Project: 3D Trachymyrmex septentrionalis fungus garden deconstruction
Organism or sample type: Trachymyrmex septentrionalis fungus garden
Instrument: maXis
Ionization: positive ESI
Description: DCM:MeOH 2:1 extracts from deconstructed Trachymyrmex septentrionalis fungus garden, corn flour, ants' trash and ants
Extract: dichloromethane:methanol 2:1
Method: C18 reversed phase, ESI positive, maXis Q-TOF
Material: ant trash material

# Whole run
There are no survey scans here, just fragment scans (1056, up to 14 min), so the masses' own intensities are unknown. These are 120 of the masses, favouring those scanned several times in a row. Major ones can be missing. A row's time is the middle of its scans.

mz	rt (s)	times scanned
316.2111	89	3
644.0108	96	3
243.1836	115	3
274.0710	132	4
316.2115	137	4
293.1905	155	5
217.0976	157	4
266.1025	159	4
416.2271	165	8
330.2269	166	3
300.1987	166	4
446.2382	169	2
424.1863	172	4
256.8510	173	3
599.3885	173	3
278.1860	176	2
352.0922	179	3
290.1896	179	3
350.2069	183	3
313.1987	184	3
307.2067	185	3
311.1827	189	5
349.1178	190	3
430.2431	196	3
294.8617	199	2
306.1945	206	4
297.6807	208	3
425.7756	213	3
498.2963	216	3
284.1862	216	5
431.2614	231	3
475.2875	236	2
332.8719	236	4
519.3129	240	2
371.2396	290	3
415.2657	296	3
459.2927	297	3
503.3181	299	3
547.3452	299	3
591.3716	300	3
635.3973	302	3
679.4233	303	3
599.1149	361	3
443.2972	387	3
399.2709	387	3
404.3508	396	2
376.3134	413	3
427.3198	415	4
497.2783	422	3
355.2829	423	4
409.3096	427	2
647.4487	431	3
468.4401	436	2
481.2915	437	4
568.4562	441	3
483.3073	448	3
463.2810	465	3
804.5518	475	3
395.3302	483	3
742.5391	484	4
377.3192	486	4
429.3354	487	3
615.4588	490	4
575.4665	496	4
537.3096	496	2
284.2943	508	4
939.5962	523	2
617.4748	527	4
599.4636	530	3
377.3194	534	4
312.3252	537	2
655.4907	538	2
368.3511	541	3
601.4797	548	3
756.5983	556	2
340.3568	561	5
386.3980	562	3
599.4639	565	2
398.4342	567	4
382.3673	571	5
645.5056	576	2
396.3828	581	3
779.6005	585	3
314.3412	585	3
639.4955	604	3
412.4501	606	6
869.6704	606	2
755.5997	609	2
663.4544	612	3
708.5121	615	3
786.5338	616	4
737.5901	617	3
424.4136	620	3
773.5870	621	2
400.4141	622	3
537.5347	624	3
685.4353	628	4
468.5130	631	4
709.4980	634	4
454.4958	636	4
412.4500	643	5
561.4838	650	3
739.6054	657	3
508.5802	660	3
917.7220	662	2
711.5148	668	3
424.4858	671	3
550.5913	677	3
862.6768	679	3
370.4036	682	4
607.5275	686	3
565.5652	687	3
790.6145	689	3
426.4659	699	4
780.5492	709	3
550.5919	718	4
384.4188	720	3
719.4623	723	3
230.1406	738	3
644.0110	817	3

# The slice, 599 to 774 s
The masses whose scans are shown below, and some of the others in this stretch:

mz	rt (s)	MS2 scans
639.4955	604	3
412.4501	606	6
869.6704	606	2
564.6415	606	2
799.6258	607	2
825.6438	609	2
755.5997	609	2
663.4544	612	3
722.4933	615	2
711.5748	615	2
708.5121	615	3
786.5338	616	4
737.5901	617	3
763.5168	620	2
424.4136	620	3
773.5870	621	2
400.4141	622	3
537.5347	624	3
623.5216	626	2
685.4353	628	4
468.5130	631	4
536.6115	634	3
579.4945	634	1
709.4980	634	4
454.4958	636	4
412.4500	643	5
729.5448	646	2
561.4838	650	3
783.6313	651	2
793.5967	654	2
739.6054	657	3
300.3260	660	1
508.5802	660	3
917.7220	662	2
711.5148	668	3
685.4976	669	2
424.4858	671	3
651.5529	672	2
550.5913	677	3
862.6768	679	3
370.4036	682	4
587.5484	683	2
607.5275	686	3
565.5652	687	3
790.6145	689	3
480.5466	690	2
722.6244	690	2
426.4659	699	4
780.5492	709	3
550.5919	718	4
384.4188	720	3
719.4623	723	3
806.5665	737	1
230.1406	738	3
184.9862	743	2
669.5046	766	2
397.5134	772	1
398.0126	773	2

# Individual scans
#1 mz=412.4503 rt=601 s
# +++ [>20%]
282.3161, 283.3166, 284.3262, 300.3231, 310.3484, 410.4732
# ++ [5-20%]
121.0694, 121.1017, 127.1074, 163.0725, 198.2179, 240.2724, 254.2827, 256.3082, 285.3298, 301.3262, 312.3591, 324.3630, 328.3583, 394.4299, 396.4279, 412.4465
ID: Tentative composition C27H58NO+. A better scan would help confirm this.

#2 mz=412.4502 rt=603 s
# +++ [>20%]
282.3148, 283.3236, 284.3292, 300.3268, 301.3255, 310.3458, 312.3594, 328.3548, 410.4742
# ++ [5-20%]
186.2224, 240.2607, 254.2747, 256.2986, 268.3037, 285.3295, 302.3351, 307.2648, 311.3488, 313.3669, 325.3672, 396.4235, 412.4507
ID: Tentative composition C27H58NO+. A better scan would help confirm this. Estimated probability 0.76.
Fragment ions:
  186.2224 = C12H28N+
  282.3148 = C19H40N+
  300.3268 = C19H42NO+
  310.3458 = C21H44N+
  396.4235 = C26H54NO+ (loss of CH4)
  412.4507 = precursor

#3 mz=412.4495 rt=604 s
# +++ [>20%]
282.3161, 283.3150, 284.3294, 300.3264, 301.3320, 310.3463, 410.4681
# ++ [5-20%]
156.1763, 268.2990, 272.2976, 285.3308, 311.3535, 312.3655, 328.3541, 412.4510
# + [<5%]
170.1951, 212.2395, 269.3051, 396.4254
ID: Tentative composition C27H58NO+. A better scan would help confirm this. Estimated probability 0.74.
Fragment ions:
  268.2990 = C18H38N+
  282.3161 = C19H40N+
  300.3264 = C19H42NO+
  310.3463 = C21H44N+
  412.4510 = precursor

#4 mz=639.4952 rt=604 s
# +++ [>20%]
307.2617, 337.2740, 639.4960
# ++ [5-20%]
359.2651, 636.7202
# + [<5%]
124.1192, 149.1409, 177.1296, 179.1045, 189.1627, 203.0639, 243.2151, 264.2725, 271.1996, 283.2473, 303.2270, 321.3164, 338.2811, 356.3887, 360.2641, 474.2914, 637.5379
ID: Tentative composition C41H67O5+. A better scan would help confirm this.

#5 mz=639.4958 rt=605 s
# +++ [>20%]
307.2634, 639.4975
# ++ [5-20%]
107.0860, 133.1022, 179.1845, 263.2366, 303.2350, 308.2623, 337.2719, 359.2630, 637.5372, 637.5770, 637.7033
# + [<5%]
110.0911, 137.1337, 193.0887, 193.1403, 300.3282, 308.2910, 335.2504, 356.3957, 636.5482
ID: Tentative composition C41H67O5+. A better scan would help confirm this.

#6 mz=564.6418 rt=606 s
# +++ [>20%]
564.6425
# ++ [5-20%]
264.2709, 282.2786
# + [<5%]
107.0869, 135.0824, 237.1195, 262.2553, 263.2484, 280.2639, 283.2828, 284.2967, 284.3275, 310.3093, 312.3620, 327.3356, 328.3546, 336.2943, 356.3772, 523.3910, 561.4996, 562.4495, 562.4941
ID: Tentative composition C39H82N+. A better scan would help confirm this.

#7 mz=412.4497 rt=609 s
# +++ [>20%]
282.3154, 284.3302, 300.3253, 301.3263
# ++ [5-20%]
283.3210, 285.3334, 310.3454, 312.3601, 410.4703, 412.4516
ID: Tentative composition C27H58NO+. Estimated probability 0.74.
Fragment ions:
  282.3154 = C19H40N+
  284.3302 = C19H42N+
  300.3253 = C19H42NO+
  412.4516 = precursor

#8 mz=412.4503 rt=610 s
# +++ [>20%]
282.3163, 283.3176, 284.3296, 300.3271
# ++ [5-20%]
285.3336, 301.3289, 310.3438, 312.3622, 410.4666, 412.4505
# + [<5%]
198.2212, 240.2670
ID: Likely formula C27H58NO ([M]+, ion C27H58NO+). Estimated probability 0.85. Class: Organonitrogen compounds. A better scan would help confirm this.
Fragment ions:
  198.2212 = C13H28N+
  282.3163 = C19H40N+
  300.3271 = C19H42NO+
  312.3622 = C21H46N+
  412.4505 = precursor

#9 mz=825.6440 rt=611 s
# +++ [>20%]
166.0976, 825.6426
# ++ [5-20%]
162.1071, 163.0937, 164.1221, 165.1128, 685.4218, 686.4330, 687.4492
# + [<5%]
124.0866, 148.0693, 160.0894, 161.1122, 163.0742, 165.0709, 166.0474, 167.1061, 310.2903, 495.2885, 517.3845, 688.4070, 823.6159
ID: By mass alone: 124.0866 C6H10N3+.

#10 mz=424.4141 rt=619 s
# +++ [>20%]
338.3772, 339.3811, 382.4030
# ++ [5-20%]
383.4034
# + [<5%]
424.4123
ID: Tentative composition C27H54NO2+. Estimated probability 0.76.
Fragment ions:
  338.3772 = C23H48N+ (loss of C4H6O2)
  382.4030 = C25H52NO+ (loss of C2H2O)
  424.4123 = precursor

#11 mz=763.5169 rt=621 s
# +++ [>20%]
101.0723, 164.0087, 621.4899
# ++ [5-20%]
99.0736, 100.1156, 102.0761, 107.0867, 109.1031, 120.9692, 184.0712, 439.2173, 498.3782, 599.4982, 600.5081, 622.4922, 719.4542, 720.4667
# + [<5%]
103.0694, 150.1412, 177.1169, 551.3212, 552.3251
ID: By mass alone: 107.0867 C8H11+, 101.0723 C4H9N2O+.

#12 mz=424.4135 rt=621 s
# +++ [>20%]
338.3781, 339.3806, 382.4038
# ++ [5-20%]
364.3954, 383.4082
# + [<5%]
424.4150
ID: Tentative composition C27H54NO2+. A better scan would help confirm this. Estimated probability 0.70.
Fragment ions:
  338.3781 = C23H48N+ (loss of C4H6O2)
  364.3954 = C25H50N+ (loss of C2H4O2)
  382.4038 = C25H52NO+ (loss of C2H2O)
  424.4150 = precursor

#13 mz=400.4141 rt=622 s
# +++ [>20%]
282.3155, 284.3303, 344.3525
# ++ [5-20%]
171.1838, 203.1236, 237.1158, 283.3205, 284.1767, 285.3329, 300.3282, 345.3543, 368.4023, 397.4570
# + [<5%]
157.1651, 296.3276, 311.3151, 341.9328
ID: Tentative composition C25H54NO2+. A better scan would help confirm this. Estimated probability 0.77.
Fragment ions:
  282.3155 = C19H40N+
  284.3303 = C19H42N+
  300.3282 = C19H42NO+
  344.3525 = C21H46NO2+ (loss of C4H8)

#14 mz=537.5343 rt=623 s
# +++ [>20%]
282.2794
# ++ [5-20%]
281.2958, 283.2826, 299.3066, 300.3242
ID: [M+H]+ of C34H68N2O2; a weak lead is N-[2-(hexadecanoylamino)ethyl]hexadecanamide, CCCCCCCCCCCCCCCC(=O)NCCNC(=O)CCCCCCCCCCCCCCC or something close to it. Estimated probability 0.68. Class: Fatty Acyls.
Fragment ions:
  281.2958 = C18H37N2+
  282.2794 = C18H36NO+
  299.3066 = C18H39N2O+

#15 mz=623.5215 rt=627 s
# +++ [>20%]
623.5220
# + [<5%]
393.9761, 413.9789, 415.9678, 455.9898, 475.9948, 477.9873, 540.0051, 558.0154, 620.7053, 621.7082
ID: Reads as inorganic or metal-containing ion. Estimated probability 0.80.

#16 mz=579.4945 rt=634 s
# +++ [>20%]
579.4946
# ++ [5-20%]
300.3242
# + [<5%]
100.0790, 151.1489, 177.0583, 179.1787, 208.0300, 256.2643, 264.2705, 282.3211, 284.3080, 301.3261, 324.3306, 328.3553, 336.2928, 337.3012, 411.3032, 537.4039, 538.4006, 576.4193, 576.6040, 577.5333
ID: By mass alone: 151.1489 C11H19+.

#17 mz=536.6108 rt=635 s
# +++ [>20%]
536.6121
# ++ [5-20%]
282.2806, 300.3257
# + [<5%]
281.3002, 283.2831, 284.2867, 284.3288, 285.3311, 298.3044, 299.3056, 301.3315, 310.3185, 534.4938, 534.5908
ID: Tentative composition C37H78N+. This spectrum alone may not be enough to confirm it.

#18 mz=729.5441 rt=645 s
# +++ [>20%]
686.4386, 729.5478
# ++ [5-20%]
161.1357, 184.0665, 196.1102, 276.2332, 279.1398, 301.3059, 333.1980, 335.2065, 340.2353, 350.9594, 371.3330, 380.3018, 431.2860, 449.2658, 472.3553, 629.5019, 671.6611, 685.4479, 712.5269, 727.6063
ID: Tentative composition C41H78O8P+. A better scan would help confirm this.

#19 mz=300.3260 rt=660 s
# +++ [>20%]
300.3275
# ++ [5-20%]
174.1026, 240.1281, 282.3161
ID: Likely formula C19H41NO ([M+H]+, ion C19H42NO+). Estimated probability 0.78.
Fragment ions:
  282.3161 = C19H40N+ (loss of H2O)
  300.3275 = precursor

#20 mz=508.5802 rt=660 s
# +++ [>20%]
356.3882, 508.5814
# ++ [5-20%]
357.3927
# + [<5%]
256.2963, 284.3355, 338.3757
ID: Tentative composition C35H74N+. A better scan would help confirm this.

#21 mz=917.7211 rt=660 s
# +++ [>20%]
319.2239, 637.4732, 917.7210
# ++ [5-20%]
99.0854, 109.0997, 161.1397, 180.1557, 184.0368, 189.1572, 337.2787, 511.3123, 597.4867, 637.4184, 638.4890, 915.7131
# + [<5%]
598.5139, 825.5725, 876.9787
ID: Tentative composition C57H98NaO7+. A better scan would help confirm this.

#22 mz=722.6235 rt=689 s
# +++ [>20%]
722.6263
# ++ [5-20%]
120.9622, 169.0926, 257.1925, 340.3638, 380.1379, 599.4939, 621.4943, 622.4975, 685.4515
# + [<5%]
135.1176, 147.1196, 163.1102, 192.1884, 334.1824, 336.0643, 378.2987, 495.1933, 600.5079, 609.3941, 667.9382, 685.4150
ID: Composition C42H85NNaO6+; not identified further. This ion alone may not settle the call.

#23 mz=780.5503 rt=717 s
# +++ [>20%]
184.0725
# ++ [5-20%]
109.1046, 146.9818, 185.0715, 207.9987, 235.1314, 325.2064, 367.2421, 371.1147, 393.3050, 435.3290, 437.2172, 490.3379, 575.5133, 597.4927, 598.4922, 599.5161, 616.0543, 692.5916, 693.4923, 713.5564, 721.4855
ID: Likely formula C44H78NO8P ([M+H]+, ion C44H79NO8P+). Estimated probability 0.87. Class: Glycerophospholipids.
Fragment ions:
  721.4855 = C41H70O8P+ (loss of C3H9N)

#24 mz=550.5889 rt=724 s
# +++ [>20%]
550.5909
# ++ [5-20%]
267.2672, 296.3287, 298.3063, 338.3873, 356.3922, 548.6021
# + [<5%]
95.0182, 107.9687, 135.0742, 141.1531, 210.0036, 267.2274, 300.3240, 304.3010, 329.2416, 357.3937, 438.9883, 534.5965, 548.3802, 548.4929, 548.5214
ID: Tentative composition C37H76NO+. A better scan would help confirm this.

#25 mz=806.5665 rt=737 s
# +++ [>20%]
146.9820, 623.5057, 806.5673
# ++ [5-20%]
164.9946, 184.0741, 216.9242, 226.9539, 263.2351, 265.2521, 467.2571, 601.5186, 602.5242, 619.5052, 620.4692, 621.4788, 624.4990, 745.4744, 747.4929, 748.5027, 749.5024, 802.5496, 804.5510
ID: Tentative composition C46H81NO8P+. Estimated probability 0.57. Class: Glycerophospholipids.
Fragment ions:
  164.9946 = C4H6O5P+
  184.0741 = C5H15NO4P+
  265.2521 = C18H33O+
  467.2571 = C25H40O6P+
  601.5186 = C39H69O4+
  619.5052 = C35H72O6P+
  620.4692 = C33H67NO7P+
  621.4788 = C40H63NO4+•
  747.4929 = C43H72O8P+ (loss of C3H9N)
  748.5027 = C43H73O8P+•
  806.5673 = precursor

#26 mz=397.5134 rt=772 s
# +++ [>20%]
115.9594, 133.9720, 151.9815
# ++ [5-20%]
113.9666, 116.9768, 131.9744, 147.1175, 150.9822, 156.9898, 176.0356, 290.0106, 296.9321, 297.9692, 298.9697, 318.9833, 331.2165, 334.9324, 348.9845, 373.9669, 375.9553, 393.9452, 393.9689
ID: Reads as inorganic or metal-containing ion. Estimated probability 0.80.

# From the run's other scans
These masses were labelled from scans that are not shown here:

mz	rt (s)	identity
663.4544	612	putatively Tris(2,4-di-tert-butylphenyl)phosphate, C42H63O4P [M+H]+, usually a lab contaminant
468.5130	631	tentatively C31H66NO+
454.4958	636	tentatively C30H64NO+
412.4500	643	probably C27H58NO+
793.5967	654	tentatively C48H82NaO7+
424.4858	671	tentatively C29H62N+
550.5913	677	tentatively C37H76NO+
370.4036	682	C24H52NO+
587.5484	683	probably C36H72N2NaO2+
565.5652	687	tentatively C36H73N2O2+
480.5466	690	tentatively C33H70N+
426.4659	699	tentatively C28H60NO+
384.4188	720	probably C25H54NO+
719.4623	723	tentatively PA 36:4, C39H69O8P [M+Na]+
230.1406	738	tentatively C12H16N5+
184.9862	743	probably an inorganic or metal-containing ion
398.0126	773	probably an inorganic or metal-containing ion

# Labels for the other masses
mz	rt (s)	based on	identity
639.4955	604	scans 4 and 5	tentatively C41H67O5+
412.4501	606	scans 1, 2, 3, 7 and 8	probably C27H58NO [M]+
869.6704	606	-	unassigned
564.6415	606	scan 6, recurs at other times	tentatively C39H82N+ (perhaps background, or a peak's tail)
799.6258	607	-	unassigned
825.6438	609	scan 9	unassigned
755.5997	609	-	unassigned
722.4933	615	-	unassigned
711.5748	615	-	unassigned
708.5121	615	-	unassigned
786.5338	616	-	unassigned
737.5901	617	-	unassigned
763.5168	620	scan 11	unassigned
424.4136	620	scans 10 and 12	tentatively C27H54NO2+
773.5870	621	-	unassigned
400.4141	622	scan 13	tentatively C25H54NO2+
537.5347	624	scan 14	tentatively N-[2-(hexadecanoylamino)ethyl]hexadecanamide or an isomer, C34H68N2O2 [M+H]+, usually a lab contaminant
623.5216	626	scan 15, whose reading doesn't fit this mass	unassigned
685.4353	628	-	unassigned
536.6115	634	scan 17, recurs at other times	tentatively C37H78N+ (perhaps background, or a peak's tail)
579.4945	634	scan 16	unassigned
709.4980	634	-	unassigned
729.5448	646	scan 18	tentatively C41H78O8P+
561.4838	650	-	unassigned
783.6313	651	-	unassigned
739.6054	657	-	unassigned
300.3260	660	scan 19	probably C19H41NO [M+H]+
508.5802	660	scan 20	tentatively C35H74N+
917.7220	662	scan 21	tentatively C57H98NaO7+
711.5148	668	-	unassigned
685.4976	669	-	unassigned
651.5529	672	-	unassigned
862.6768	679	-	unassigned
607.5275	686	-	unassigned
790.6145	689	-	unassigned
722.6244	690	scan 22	probably C42H85NNaO6+
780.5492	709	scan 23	probably C44H78NO8P [M+H]+
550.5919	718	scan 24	tentatively C37H76NO+
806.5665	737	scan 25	tentatively C46H81NO8P+
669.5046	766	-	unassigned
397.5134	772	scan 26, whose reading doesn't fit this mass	unassigned